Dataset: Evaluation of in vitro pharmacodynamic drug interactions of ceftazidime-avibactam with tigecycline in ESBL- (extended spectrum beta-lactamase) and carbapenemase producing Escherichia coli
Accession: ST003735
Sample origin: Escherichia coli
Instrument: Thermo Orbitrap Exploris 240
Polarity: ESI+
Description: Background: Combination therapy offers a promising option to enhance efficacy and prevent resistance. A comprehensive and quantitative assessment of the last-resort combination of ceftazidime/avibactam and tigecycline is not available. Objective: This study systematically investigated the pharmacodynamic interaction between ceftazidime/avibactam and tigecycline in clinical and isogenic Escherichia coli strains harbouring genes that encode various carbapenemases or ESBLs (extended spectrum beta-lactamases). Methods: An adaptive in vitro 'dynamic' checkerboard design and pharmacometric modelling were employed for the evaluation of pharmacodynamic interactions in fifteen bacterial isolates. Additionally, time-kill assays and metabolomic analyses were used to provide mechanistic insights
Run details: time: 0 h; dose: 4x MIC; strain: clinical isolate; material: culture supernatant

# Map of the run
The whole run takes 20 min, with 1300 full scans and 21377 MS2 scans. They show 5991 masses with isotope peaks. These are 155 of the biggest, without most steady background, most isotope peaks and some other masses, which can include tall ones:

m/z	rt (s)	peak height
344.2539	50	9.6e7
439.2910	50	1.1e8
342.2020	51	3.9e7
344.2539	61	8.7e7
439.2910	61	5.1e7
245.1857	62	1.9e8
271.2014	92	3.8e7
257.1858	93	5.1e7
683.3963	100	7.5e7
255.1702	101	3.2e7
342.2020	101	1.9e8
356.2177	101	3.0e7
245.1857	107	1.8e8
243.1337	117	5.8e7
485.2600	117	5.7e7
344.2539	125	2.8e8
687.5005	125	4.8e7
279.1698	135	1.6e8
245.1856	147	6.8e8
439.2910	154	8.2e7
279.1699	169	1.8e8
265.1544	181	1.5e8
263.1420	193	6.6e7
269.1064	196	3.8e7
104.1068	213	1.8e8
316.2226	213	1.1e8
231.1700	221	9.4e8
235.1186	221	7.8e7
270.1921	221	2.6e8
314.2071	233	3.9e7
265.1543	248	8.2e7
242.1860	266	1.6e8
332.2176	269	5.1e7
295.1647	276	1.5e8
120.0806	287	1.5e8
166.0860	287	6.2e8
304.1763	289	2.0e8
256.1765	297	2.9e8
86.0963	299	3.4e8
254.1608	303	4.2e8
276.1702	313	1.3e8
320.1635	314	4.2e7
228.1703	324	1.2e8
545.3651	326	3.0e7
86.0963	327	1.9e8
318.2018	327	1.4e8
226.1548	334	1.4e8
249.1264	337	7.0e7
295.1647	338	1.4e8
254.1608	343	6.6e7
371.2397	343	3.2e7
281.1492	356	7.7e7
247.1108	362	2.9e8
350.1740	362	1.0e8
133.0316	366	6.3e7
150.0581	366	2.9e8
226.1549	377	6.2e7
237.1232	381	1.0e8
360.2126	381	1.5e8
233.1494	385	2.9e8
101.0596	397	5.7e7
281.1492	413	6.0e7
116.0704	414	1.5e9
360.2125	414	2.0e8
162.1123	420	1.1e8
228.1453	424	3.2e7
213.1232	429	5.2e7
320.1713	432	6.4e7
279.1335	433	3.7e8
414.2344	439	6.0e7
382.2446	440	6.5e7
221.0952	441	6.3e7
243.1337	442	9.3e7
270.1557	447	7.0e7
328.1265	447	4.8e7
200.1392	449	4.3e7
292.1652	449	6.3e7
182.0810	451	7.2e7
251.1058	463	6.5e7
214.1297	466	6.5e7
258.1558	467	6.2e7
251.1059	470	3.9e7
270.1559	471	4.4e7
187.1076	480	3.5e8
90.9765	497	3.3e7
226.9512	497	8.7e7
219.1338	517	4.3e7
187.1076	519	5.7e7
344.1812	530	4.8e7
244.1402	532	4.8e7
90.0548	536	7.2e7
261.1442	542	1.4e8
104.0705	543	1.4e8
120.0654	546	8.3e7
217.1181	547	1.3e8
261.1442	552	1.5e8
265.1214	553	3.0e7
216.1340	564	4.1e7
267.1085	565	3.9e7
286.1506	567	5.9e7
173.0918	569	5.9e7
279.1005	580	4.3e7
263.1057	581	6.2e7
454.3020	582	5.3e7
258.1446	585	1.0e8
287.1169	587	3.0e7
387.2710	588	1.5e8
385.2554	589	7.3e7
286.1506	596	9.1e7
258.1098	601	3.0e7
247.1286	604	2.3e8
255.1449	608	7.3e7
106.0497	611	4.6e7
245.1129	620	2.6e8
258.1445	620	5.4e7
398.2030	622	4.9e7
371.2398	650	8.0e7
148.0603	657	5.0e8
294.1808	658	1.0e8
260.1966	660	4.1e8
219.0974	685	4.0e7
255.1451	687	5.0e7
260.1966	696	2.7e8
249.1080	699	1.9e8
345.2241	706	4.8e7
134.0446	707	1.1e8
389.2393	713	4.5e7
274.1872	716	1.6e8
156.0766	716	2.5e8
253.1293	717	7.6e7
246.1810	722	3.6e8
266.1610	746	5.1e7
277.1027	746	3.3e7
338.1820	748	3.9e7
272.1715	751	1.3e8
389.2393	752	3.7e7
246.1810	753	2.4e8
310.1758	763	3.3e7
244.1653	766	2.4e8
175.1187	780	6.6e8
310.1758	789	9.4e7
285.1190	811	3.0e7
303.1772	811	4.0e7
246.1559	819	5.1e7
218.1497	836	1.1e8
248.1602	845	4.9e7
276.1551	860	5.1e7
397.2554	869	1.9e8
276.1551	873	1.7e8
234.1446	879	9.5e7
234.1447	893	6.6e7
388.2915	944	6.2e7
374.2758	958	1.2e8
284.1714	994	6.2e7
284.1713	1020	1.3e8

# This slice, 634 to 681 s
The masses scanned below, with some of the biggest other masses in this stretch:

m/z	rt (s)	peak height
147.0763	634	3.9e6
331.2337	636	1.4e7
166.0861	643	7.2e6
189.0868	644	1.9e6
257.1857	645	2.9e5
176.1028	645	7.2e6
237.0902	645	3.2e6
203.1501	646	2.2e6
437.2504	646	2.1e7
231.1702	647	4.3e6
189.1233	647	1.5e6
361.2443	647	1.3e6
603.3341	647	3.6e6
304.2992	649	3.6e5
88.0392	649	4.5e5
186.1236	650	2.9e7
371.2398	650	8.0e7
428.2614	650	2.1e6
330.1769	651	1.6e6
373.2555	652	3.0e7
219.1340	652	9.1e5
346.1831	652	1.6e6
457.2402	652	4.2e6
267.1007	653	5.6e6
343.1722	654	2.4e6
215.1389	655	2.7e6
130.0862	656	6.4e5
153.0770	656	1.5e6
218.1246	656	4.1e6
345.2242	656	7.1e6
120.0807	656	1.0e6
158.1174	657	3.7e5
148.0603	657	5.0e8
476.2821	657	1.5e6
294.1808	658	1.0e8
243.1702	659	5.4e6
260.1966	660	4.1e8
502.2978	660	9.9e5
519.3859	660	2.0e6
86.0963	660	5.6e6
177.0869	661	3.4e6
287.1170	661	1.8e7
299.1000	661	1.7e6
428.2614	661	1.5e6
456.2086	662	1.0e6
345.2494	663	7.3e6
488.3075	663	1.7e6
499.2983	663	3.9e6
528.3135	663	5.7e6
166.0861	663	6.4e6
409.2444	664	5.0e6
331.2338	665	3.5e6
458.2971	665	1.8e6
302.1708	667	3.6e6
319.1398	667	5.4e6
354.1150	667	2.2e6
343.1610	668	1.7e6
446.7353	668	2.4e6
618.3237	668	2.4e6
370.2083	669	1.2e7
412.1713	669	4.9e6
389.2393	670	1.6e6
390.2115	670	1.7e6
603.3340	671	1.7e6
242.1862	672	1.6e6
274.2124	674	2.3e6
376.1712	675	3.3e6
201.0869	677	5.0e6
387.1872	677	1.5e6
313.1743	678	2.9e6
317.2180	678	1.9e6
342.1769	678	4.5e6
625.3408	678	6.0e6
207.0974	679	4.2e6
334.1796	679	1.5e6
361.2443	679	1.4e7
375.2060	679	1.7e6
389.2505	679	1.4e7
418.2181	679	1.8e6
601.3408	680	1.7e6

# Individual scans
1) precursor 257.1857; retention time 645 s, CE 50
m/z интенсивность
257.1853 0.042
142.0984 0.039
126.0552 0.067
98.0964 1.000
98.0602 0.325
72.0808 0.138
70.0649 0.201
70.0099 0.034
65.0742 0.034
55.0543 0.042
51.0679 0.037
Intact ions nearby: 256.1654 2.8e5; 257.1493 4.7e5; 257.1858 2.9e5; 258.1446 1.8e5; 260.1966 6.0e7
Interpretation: Tentative composition C13H25N2O3+. The spectrum may be mixed.
Assigned peaks:
- 257.1853 = C13H25N2O3+ precursor
- 126.0552 = C6H8NO2+
- 98.0964 = C6H12N+
- 98.0602 = C5H8NO+
- 72.0808 = C4H10N+
- 70.0649 = C4H8N+
- 55.0543 = C4H7+

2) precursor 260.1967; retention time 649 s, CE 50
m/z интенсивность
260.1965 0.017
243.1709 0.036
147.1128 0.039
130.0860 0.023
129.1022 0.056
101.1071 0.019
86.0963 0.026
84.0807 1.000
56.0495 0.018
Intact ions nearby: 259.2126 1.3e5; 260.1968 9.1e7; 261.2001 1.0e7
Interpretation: Level 2: H-Lys-Leu-OH | C12H25N3O3 | [M+H]+ | CC(C)CC(NC(=O)C(N)CCCCN)C(=O)O A positional isomer or stereoisomer could give the same spectrum. Class: Carboxylic acids and derivatives.
Assigned peaks:
- 260.1965 = C12H26N3O3+ precursor
- 243.1709 = C12H23N2O3+
- 147.1128 = C6H15N2O2+
- 130.0860 = C6H12NO2+
- 129.1022 = C6H13N2O+
- 101.1071 = C5H13N2+
- 86.0963 = C5H12N+
- 84.0807 = C5H10N+
- 56.0495 = C3H6N+

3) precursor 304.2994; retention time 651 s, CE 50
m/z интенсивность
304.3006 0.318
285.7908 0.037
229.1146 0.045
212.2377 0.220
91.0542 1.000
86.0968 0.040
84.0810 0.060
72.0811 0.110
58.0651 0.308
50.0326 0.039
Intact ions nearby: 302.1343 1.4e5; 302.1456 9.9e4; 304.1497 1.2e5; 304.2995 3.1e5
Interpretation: Composition C21H38N+; not identified further. Class: Benzene and substituted derivatives.
Assigned peaks:
- 304.3006 = C21H38N+ precursor
- 212.2377 = C14H30N+
- 91.0542 = C7H7+
- 84.0810 = C5H10N+
- 72.0811 = C4H10N+
- 58.0651 = C3H8N+

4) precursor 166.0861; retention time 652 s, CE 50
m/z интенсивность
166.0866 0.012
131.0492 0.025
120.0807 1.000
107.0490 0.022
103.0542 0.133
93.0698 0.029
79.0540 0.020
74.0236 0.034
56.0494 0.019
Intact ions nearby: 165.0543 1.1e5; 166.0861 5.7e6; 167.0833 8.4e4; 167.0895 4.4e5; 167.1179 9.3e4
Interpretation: [M+H]+ of Phenylalanine (C9H11NO2); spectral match. NC(Cc1ccccc1)C(=O)O No standard was run, so an isomer is possible. Class: Carboxylic acids and derivatives.
Assigned peaks:
- 166.0866 = C9H12NO2+ precursor
- 131.0492 = C9H7O+
- 120.0807 = C8H10N+
- 107.0490 = C7H7O+
- 103.0542 = C8H7+
- 93.0698 = C7H9+
- 79.0540 = C6H7+

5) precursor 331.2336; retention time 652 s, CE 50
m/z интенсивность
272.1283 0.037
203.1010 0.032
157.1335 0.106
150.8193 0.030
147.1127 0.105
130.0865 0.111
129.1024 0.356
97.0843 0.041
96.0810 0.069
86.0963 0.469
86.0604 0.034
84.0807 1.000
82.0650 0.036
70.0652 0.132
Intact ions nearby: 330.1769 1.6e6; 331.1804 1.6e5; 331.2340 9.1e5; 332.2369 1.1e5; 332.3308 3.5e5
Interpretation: Likely formula C15H30N4O4 ([M+H]+, ion C15H31N4O4+). Class: Polypeptides.
Assigned peaks:
- 157.1335 = C8H17N2O+
- 147.1127 = C6H15N2O2+
- 130.0865 = C6H12NO2+
- 129.1024 = C6H13N2O+
- 96.0810 = C6H10N+
- 86.0963 = C5H12N+
- 84.0807 = C5H10N+
- 70.0652 = C4H8N+

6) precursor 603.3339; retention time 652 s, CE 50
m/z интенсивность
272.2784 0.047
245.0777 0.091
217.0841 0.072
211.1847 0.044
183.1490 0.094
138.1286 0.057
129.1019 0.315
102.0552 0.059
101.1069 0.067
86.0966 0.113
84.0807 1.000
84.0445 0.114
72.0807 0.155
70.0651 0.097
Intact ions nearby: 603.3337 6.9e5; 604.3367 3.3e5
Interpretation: Composition C26H47N6O10+; not identified further.
Assigned peaks:
- 245.0777 = C10H9N6O2+
- 183.1490 = C10H19N2O+
- 129.1019 = C6H13N2O+
- 102.0552 = C4H8NO2+
- 101.1069 = C5H13N2+
- 86.0966 = C5H12N+
- 84.0807 = C5H10N+
- 84.0445 = C4H6NO+
- 72.0807 = C4H10N+
- 70.0651 = C4H8N+

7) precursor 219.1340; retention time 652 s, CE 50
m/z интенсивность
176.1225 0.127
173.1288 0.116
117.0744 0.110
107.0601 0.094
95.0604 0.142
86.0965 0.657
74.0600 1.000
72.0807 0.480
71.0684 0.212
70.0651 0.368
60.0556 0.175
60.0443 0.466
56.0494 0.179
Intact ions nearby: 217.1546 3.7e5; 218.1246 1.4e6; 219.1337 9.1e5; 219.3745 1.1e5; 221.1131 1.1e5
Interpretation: Likely formula C9H18N2O4 ([M+H]+, ion C9H19N2O4+). Class: Carboxylic acids and derivatives.
Assigned peaks:
- 173.1288 = C8H17N2O2+
- 107.0601 = C6H7N2+
- 95.0604 = C5H7N2+
- 86.0965 = C5H12N+
- 74.0600 = C3H8NO+
- 72.0807 = C4H10N+
- 70.0651 = C4H8N+
- 60.0443 = C2H6NO+
- 56.0494 = C3H6N+

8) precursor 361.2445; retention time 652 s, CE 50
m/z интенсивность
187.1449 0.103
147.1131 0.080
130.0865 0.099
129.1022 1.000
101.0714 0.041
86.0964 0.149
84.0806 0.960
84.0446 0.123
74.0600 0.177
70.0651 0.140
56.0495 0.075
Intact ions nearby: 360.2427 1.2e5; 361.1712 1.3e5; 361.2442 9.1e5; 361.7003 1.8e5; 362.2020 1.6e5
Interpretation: Likely formula C16H32N4O5 ([M+H]+, ion C16H33N4O5+). Class: Polypeptides.
Structure candidates for C16H32N4O5 [M+H]+, most likely first:
- Thr-Lys-Leu, CC(C)CC(NC(=O)C(CCCCN)NC(=O)C(N)C(C)O)C(=O)O, p=0.27
- Thr-Lys-Ile, CCC(C)C(NC(=O)C(CCCCN)NC(=O)C(N)C(C)O)C(=O)O, p=0.05
- something else, p=0.68
Assigned peaks:
- 187.1449 = C9H19N2O2+
- 147.1131 = C6H15N2O2+
- 130.0865 = C6H12NO2+
- 129.1022 = C6H13N2O+
- 101.0714 = C4H9N2O+
- 86.0964 = C5H12N+
- 84.0806 = C5H10N+
- 84.0446 = C4H6NO+
- 74.0600 = C3H8NO+
- 70.0651 = C4H8N+
- 56.0495 = C3H6N+

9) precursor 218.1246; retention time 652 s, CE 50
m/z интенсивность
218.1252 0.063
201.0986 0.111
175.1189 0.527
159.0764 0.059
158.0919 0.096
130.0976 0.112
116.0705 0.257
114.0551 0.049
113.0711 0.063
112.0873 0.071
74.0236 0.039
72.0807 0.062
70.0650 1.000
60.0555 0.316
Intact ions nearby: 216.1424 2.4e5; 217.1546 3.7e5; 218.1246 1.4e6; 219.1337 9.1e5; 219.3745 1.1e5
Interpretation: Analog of Valylarginine (CC(C)C(N)C(=O)NC(CCCN=C(N)N)C(=O)O); mass difference -56.0626, -C4H8. Ion C7H16N5O3+, neutral C7H15N5O3. Treat the relationship as a lead only.
Assigned peaks:
- 218.1252 = C7H16N5O3+ precursor
- 201.0986 = C7H13N4O3+
- 175.1189 = C6H15N4O2+
- 159.0764 = C6H11N2O3+
- 158.0919 = C6H12N3O2+
- 130.0976 = C5H12N3O+
- 116.0705 = C5H10NO2+
- 113.0711 = C5H9N2O+
- 112.0873 = C5H10N3+
- 72.0807 = C4H10N+
- 70.0650 = C4H8N+

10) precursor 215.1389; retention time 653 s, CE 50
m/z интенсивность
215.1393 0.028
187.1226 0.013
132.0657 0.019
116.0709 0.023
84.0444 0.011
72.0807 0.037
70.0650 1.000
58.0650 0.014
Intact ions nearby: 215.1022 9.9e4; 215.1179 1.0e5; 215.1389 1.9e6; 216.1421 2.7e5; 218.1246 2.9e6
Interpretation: Composition C10H19N2O3+; not identified further. Class: Carboxylic acids and derivatives. Possibly formed in the source.
Assigned peaks:
- 215.1393 = C10H19N2O3+ precursor
- 70.0650 = C4H8N+

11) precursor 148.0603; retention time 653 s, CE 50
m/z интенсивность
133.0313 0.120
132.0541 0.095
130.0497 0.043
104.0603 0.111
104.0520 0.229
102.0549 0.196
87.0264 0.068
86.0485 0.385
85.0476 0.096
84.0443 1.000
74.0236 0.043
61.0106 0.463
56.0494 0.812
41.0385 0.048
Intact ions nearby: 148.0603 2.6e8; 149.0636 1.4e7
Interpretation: Composition C5H10NO4+; not identified further. Class: Carboxylic acids and derivatives. Possibly formed in the source.
Assigned peaks:
- 130.0497 = C5H8NO3+
- 102.0549 = C4H8NO2+
- 84.0443 = C4H6NO+
- 74.0236 = C2H4NO2+
- 56.0494 = C3H6N+
- 41.0385 = C3H5+

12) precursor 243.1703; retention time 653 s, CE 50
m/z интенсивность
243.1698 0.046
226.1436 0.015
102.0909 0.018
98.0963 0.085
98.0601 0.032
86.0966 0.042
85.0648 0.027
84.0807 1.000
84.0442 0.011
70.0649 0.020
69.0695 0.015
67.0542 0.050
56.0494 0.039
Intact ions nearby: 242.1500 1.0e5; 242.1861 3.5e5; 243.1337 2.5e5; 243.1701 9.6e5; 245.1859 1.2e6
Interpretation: Comes out with scan 2, and together they fit one molecule, C12H25N3O3, as [M+H]+ there and [M+H-NH3]+ here. The ion is then C12H23N2O3+.
Assigned peaks:
- 243.1698 = C12H23N2O3+ precursor
- 98.0963 = C6H12N+
- 86.0966 = C5H12N+
- 84.0807 = C5H10N+
- 67.0542 = C5H7+

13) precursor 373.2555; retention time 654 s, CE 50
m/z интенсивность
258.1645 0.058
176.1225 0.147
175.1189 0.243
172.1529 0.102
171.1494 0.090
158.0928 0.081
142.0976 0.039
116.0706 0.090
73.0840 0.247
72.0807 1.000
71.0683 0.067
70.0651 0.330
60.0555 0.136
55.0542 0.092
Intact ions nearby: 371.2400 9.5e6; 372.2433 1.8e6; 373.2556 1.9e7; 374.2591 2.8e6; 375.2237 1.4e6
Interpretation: Likely formula C16H32N6O4 ([M+H]+, ion C16H33N6O4+). Class: Polypeptides.
Structure candidates for C16H32N6O4 [M+H]+, most likely first:
- Val-Val-Arg, CC(C)C(N)C(=O)NC(C(=O)NC(CCCN=C(N)N)C(=O)O)C(C)C, p=0.18
- something else, p=0.82
Assigned peaks:
- 175.1189 = C6H15N4O2+
- 171.1494 = C9H19N2O+
- 158.0928 = C6H12N3O2+
- 116.0706 = C5H10NO2+
- 72.0807 = C4H10N+
- 70.0651 = C4H8N+
- 55.0542 = C4H7+

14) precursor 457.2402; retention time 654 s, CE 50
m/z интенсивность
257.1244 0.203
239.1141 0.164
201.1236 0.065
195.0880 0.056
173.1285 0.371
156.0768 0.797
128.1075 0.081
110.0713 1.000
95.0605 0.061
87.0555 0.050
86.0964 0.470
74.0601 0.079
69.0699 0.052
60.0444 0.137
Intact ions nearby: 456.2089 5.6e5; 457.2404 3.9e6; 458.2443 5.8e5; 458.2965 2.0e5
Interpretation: Likely formula C19H32N6O7 ([M+H]+, ion C19H33N6O7+). Class: Polypeptides.
Structure candidates for C19H32N6O7 [M+H]+, most likely first:
- CC(C)CC(NC(=O)C(N)CO)C(=O)NC(C(=O)NC(Cc1cnc[nH]1)C(=O)O)C(C)O (in silico), p=0.07
- CCC(C)C(NC(=O)C(N)CO)C(=O)NC(C(=O)NC(Cc1cnc[nH]1)C(=O)O)C(C)O (in silico), p=0.06
- something else, p=0.87
Assigned peaks:
- 257.1244 = C10H17N4O4+
- 239.1141 = C10H15N4O3+
- 201.1236 = C9H17N2O3+
- 195.0880 = C8H11N4O2+
- 173.1285 = C8H17N2O2+
- 156.0768 = C6H10N3O2+
- 128.1075 = C7H14NO+
- 110.0713 = C5H8N3+
- 95.0605 = C5H7N2+
- 87.0555 = C3H7N2O+
- 86.0964 = C5H12N+
- 74.0601 = C3H8NO+
- 69.0699 = C5H9+
- 60.0444 = C2H6NO+

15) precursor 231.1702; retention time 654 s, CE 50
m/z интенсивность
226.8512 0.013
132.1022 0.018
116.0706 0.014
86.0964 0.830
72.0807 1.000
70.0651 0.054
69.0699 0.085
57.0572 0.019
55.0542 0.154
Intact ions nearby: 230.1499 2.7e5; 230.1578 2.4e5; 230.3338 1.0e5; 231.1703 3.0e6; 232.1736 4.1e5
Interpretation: [M+H]+ of ValylIsoleucine (C11H22N2O3); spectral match. CCC(C)C(NC(=O)C(N)C(C)C)C(=O)O Regioisomers cannot be ruled out by MS2. Class: Organic acids and derivatives > Carboxylic acids and derivatives.
Assigned peaks:
- 132.1022 = C6H14NO2+
- 116.0706 = C5H10NO2+
- 86.0964 = C5H12N+
- 72.0807 = C4H10N+
- 70.0651 = C4H8N+
- 55.0542 = C4H7+

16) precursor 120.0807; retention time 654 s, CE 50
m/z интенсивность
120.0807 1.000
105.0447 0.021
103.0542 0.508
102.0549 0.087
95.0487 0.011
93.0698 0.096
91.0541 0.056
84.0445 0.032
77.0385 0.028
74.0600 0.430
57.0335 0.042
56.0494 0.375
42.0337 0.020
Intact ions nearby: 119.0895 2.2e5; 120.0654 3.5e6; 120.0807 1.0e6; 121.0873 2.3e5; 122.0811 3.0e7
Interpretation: Composition C8H10N+; not identified further. Possibly formed in the source.
Assigned peaks:
- 120.0807 = C8H10N+ precursor
- 103.0542 = C8H7+
- 93.0698 = C7H9+
- 91.0541 = C7H7+
- 77.0385 = C6H5+
- 56.0494 = C3H6N+

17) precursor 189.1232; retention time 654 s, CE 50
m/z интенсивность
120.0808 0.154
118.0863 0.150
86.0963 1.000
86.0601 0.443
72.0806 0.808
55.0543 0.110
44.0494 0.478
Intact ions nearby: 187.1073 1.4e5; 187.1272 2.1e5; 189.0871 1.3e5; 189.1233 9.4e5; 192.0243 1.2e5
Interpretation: Composition C8H17N2O3+; not identified further. Class: Carboxylic acids and derivatives. Possibly formed in the source.
Assigned peaks:
- 118.0863 = C5H12NO2+
- 86.0963 = C5H12N+
- 86.0601 = C4H8NO+
- 72.0806 = C4H10N+
- 55.0543 = C4H7+
- 44.0494 = C2H6N+

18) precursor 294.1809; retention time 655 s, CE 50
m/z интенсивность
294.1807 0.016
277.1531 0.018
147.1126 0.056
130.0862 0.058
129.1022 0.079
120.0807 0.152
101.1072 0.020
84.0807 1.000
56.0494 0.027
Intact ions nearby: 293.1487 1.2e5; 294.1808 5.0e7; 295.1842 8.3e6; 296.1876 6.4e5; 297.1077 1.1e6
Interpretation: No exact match. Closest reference: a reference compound, NCCCCC(NC(=O)Cc1ccccc1)C(=O)O ([M+H]+ 265.1547), shifted by +29.0265 (+CH3N). Ion C15H24N3O3+, neutral C15H23N3O3. The formula is firmer than the structure.
Assigned peaks:
- 294.1807 = C15H24N3O3+ precursor
- 147.1126 = C6H15N2O2+
- 130.0862 = C6H12NO2+
- 129.1022 = C6H13N2O+
- 120.0807 = C8H10N+
- 101.1072 = C5H13N2+
- 84.0807 = C5H10N+
- 56.0494 = C3H6N+

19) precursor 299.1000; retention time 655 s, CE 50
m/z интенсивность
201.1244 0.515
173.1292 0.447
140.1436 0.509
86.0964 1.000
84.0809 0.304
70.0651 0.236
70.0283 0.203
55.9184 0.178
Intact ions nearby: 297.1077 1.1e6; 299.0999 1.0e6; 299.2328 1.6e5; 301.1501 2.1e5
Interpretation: Likely formula C9H19N2O7P ([M+H]+, ion C9H20N2O7P+). Class: Carboxylic acids and derivatives.
Structure candidates for C9H19N2O7P [M+H]+, most likely first:
- CCC(C)C(NC(=O)C(N)COP(=O)(O)O)C(=O)O (in silico), p=0.08
- CC(C)CC(NC(=O)C(N)COP(=O)(O)O)C(=O)O (in silico), p=0.04
- something else, p=0.88
Assigned peaks:
- 173.1292 = C8H17N2O2+
- 140.1436 = C9H18N+
- 86.0964 = C5H12N+
- 84.0809 = C5H10N+
- 70.0651 = C4H8N+
- 70.0283 = C3H4NO+

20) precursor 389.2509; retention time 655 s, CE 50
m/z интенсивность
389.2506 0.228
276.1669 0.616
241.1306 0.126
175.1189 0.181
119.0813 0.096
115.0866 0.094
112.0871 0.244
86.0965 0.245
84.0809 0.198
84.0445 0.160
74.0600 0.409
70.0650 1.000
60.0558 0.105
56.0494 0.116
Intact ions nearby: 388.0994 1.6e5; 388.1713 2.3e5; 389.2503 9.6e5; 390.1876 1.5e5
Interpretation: Likely formula C16H32N6O5 ([M+H]+, ion C16H33N6O5+). Class: Polypeptides.
Assigned peaks:
- 389.2506 = C16H33N6O5+ precursor
- 276.1669 = C10H22N5O4+
- 241.1306 = C12H19NO4+•
- 175.1189 = C6H15N4O2+
- 119.0813 = C4H11N2O2+
- 115.0866 = C5H11N2O+
- 112.0871 = C5H10N3+
- 86.0965 = C5H12N+
- 84.0809 = C5H10N+
- 84.0445 = C4H6NO+
- 74.0600 = C3H8NO+
- 70.0650 = C4H8N+
- 56.0494 = C3H6N+

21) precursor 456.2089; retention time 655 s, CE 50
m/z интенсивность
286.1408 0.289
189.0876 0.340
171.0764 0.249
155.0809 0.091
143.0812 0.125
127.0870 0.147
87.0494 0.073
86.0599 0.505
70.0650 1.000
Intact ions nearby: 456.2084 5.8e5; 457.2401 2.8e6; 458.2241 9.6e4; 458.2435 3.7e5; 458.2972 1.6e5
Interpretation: Likely formula C19H29N5O8 ([M+H]+, ion C19H30N5O8+).
Assigned peaks:
- 286.1408 = C14H22O6+•
- 189.0876 = C7H13N2O4+
- 171.0764 = C7H11N2O3+
- 155.0809 = C7H11N2O2+
- 143.0812 = C6H11N2O2+
- 127.0870 = C6H11N2O+
- 86.0599 = C4H8NO+
- 70.0650 = C4H8N+

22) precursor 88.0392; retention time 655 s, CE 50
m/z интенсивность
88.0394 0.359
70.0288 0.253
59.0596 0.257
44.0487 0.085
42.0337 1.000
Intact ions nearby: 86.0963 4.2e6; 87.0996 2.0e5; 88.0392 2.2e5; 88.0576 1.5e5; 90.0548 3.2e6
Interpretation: Composition C3H6NO2+; not identified further.
Structure candidates for C3H5NO2 [M+H]+, most likely first:
- Dehydroalanine, C=C(N)C(=O)O, p=0.15
- Pyruvamide, CC(=O)C(N)=O, p=0.07
- Glycidamide, NC(=O)C1CO1, p=0.03
- 2-aminooxirane-2-carbaldehyde, NC1(C=O)CO1, p=0.03
- something else, p=0.72
Assigned peaks:
- 88.0394 = C3H6NO2+ precursor
- 70.0288 = C3H4NO+
- 44.0487 = C2H6N+
- 42.0337 = C2H4N+

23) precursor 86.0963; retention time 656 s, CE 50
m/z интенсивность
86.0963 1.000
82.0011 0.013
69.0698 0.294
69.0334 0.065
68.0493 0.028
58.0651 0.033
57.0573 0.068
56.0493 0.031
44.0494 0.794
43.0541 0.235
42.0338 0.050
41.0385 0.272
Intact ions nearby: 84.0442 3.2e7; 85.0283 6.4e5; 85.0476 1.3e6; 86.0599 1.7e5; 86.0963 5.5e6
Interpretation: Composition C5H12N+; not identified further. Possibly formed in the source.
Assigned peaks:
- 86.0963 = C5H12N+ precursor
- 69.0698 = C5H9+
- 58.0651 = C3H8N+
- 44.0494 = C2H6N+
- 43.0541 = C3H7+
- 42.0338 = C2H4N+
- 41.0385 = C3H5+

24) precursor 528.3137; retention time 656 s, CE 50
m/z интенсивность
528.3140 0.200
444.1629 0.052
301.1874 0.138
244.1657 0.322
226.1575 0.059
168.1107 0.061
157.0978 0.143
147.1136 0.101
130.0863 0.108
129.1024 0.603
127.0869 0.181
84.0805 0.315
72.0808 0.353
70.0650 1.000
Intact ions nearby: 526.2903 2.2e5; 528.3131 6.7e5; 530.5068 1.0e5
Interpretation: Likely formula C23H41N7O7 ([M+H]+, ion C23H42N7O7+). Class: Polypeptides.
Assigned peaks:
- 528.3140 = C23H42N7O7+ precursor
- 301.1874 = C13H25N4O4+
- 244.1657 = C11H22N3O3+
- 157.0978 = C7H13N2O2+
- 147.1136 = C6H15N2O2+
- 130.0863 = C6H12NO2+
- 129.1024 = C6H13N2O+
- 127.0869 = C6H11N2O+
- 84.0805 = C5H10N+
- 72.0808 = C4H10N+
- 70.0650 = C4H8N+

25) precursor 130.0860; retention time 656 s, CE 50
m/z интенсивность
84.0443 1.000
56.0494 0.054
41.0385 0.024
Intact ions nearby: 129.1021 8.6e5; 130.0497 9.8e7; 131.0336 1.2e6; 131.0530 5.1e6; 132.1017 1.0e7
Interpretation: Likely formula C6H11NO2 ([M+H]+, ion C6H12NO2+).
Assigned peaks:
- 84.0443 = C4H6NO+
- 56.0494 = C3H6N+

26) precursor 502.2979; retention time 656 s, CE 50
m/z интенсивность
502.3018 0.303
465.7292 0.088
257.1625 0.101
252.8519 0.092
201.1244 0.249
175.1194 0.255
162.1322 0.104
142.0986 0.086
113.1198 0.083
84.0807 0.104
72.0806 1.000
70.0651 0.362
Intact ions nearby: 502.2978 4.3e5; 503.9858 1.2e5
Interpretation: Likely formula C21H39N7O7 ([M+H]+, ion C21H40N7O7+). Class: Polypeptides.
Structure candidates for C21H39N7O7 [M+H]+, most likely first:
- CC(C)C(NC(=O)C(N)CCC(=O)O)C(=O)NC(C(=O)NC(CCCNC(=N)N)C(=O)O)C(C)C (in silico), p=0.10
- CC(C)C(N)C(=O)NC(CCC(=O)O)C(=O)NC(C(=O)NC(CCCNC(=N)N)C(=O)O)C(C)C (in silico), p=0.06
- something else, p=0.84
Assigned peaks:
- 502.3018 = C21H40N7O7+ precursor
- 175.1194 = C6H15N4O2+
- 84.0807 = C5H10N+
- 72.0806 = C4H10N+
- 70.0651 = C4H8N+

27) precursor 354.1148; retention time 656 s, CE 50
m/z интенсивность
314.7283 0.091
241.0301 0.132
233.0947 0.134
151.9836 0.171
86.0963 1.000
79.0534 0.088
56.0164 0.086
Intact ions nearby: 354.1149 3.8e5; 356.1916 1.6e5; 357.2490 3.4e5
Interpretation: Likely formula C12H23N3O5S2 ([M+H]+, ion C12H24N3O5S2+). Class: Carboxylic acids and derivatives.
Structure candidates for C12H23N3O5S2 [M+H]+, most likely first:
- CC(C)CC(N)C(=O)NC(CSSCC(N)C(=O)O)C(=O)O (in silico), p=0.06
- CCC(C)C(N)C(=O)NC(CSSCC(N)C(=O)O)C(=O)O (in silico), p=0.05
- something else, p=0.89
Assigned peaks:
- 241.0301 = C6H13N2O4S2+
- 233.0947 = C9H17N2O3S+
- 151.9836 = C3H6NO2S2+
- 86.0963 = C5H12N+
- 79.0534 = C6H7+

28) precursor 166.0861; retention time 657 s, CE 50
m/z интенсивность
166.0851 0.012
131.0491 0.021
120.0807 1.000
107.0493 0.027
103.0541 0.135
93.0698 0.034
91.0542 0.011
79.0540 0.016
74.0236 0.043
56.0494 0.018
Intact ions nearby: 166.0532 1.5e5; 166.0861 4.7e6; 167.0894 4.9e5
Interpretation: C9H11NO2, seen as [M+H]+. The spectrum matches Phenylalanine, c1(CC(N)C(=O)O)ccccc1 (MSI level 2). Regioisomers cannot be ruled out by MS2. Belongs to Carboxylic acids and derivatives.
Assigned peaks:
- 166.0851 = C9H12NO2+ precursor
- 131.0491 = C9H7O+
- 120.0807 = C8H10N+
- 107.0493 = C7H7O+
- 103.0541 = C8H7+
- 93.0698 = C7H9+
- 91.0542 = C7H7+
- 79.0540 = C6H7+

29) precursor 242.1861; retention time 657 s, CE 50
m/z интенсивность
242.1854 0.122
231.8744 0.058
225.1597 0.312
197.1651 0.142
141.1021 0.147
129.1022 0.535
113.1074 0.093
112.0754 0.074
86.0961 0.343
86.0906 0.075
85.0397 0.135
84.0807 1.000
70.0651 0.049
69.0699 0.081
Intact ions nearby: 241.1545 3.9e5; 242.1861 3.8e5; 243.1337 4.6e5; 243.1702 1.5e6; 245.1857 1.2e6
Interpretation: Likely formula C12H23N3O2 ([M+H]+, ion C12H24N3O2+).
Structure candidates for C12H23N3O2 [M+H]+, most likely first:
- 3-(4-aminobutyl)-6-(2-methylpropyl)piperazine-2,5-dione, CC(C)CC1NC(=O)C(CCCCN)NC1=O, p=0.24
- 3-(4-aminobutyl)-6-[(2S)-butan-2-yl]piperazine-2,5-dione, CCC(C)C1NC(=O)C(CCCCN)NC1=O (in silico), p=0.04
- something else, p=0.72
Assigned peaks:
- 242.1854 = C12H24N3O2+ precursor
- 225.1597 = C12H21N2O2+
- 197.1651 = C11H21N2O+
- 141.1021 = C7H13N2O+
- 129.1022 = C6H13N2O+
- 113.1074 = C6H13N2+
- 112.0754 = C6H10NO+
- 86.0961 = C5H12N+
- 85.0397 = C3H5N2O+
- 84.0807 = C5H10N+
- 70.0651 = C4H8N+
- 69.0699 = C5H9+

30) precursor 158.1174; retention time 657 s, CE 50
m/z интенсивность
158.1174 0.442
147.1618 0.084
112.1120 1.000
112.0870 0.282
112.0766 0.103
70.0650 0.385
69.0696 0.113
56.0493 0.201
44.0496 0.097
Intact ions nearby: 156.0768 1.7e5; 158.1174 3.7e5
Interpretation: Likely formula C8H15NO2 ([M+H]+, ion C8H16NO2+). Class: Carboxylic acids and derivatives.
Structure candidates for C8H15NO2 [M+H]+, most likely first:
- 2-(ethenylamino)-4-methylpentanoic acid, C=CNC(CC(C)C)C(=O)O, p=0.18
- 2-methyl-4-(2-methylpropyl)-1,3-oxazolidin-5-one, CC(C)CC1NC(C)OC1=O, p=0.09
- 2-(pentylideneamino)propanoic acid, CCCCC=NC(C)C(=O)O, p=0.06
- C=CNC(C(=O)O)C(C)CC (in silico), p=0.05
- something else, p=0.62
Assigned peaks:
- 158.1174 = C8H16NO2+ precursor
- 112.1120 = C7H14N+
- 112.0766 = C6H10NO+
- 70.0650 = C4H8N+
- 69.0696 = C5H9+
- 56.0493 = C3H6N+
- 44.0496 = C2H6N+

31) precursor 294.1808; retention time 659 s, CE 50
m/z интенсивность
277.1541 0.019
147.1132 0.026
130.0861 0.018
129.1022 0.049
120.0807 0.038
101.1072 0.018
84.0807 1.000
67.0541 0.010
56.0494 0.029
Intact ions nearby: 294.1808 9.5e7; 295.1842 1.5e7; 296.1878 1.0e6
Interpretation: Likely formula C15H23N3O3 ([M+H]+, ion C15H24N3O3+). Class: Carboxylic acids and derivatives.
Structure candidates for C15H23N3O3 [M+H]+, most likely first:
- Lysylphenylalanine, NCCCCC(N)C(=O)NC(Cc1ccccc1)C(=O)O, p=0.53
- phenylalanyllysine, NCCCCC(NC(=O)C(N)Cc1ccccc1)C(=O)O, p=0.06
- something else, p=0.41
Assigned peaks:
- 129.1022 = C6H13N2O+
- 84.0807 = C5H10N+

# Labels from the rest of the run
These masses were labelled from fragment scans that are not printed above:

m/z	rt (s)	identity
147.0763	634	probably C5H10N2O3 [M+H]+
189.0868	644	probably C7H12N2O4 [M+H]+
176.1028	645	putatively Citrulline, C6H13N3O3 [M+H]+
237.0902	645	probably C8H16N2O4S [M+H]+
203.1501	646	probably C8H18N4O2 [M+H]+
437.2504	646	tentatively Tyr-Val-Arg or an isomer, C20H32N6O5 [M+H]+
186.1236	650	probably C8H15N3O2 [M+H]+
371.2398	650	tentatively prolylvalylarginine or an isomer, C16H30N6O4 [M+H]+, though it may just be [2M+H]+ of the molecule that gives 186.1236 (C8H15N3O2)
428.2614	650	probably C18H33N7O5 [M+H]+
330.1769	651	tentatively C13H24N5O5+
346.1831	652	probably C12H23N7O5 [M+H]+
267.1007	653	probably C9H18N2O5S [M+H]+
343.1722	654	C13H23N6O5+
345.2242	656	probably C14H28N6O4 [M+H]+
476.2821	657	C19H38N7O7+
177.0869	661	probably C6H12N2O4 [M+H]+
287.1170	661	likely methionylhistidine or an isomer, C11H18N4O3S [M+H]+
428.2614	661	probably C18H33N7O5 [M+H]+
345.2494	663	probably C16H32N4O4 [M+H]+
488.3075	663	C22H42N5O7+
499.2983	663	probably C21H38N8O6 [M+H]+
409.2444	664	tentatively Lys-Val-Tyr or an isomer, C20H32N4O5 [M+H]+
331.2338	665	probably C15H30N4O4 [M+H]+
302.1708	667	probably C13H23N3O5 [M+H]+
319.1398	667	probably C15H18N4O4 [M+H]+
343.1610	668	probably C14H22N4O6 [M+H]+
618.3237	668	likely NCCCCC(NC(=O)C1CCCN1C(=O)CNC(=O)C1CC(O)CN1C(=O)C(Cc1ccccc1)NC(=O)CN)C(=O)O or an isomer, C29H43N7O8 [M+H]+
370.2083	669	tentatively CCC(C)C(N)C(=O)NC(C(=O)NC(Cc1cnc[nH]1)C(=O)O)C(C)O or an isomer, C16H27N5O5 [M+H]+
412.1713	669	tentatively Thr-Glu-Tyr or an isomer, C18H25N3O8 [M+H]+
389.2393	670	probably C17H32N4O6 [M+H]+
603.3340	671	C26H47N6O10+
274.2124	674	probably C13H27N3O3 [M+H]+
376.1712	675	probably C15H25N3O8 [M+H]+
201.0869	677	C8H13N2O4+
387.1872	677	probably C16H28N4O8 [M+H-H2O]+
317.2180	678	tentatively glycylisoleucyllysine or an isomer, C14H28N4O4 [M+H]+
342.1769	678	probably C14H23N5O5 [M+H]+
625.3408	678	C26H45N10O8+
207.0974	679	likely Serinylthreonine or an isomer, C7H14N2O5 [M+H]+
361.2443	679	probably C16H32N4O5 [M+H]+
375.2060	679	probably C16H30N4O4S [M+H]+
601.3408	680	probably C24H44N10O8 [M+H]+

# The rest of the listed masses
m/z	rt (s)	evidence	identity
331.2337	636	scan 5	probably C15H30N4O4 [M+H]+
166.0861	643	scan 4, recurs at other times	putatively Phenylalanine, C9H11NO2 [M+H]+ (perhaps background, or a peak's tail)
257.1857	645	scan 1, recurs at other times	tentatively C13H25N2O3+ (the spectrum may be mixed) (perhaps background, or a peak's tail)
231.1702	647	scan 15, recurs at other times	putatively ValylIsoleucine or an isomer, C11H22N2O3 [M+H]+ (perhaps background, or a peak's tail)
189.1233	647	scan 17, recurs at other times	C8H17N2O3+ (perhaps background, or a peak's tail)
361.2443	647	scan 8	probably C16H32N4O5 [M+H]+
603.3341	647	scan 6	C26H47N6O10+
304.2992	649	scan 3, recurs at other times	C21H38N+ (perhaps background, or a peak's tail)
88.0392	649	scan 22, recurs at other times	C3H6NO2+ (perhaps background, or a peak's tail)
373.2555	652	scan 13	probably C16H32N6O4 [M+H]+
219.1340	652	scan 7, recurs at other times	probably C9H18N2O4 [M+H]+ (perhaps background, or a peak's tail)
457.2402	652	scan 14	probably C19H32N6O7 [M+H]+
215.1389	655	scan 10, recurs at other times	C10H19N2O3+ (perhaps background, or a peak's tail)
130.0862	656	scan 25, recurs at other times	probably C6H11NO2 [M+H]+ (perhaps background, or a peak's tail)
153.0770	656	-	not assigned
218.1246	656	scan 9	C7H16N5O3+
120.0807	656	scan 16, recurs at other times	C8H10N+ (perhaps background, or a peak's tail)
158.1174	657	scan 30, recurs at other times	probably C8H15NO2 [M+H]+ (perhaps background, or a peak's tail)
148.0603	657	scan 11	C5H10NO4+
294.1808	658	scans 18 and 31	probably C15H23N3O3 [M+H]+
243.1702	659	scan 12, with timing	probably [M+H-NH3]+ of the molecule that gives 260.1966 (putatively H-Lys-Leu-OH or an isomer)
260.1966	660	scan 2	putatively H-Lys-Leu-OH or an isomer, C12H25N3O3 [M+H]+
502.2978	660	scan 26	probably C21H39N7O7 [M+H]+
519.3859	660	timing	probably [2M+H]+ of the molecule that gives 260.1966 (putatively H-Lys-Leu-OH or an isomer)
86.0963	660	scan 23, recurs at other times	C5H12N+ (perhaps background, or a peak's tail)
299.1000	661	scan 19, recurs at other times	probably C9H19N2O7P [M+H]+ (perhaps background, or a peak's tail)
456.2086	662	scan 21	probably C19H29N5O8 [M+H]+
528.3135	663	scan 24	probably C23H41N7O7 [M+H]+
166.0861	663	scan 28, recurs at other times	putatively Phenylalanine, C9H11NO2 [M+H]+ (perhaps background, or a peak's tail)
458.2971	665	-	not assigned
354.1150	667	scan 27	probably C12H23N3O5S2 [M+H]+
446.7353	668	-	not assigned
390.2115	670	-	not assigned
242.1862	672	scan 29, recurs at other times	probably C12H23N3O2 [M+H]+ (perhaps background, or a peak's tail)
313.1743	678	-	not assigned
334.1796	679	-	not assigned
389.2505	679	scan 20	probably C16H32N6O5 [M+H]+
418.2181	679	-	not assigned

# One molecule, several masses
- At 660 s, 3 masses probably come from one molecule, putatively H-Lys-Leu-OH or an isomer (C12H25N3O3): 260.1966 [M+H]+, 519.3859 [2M+H]+ and 243.1702 [M+H-NH3]+.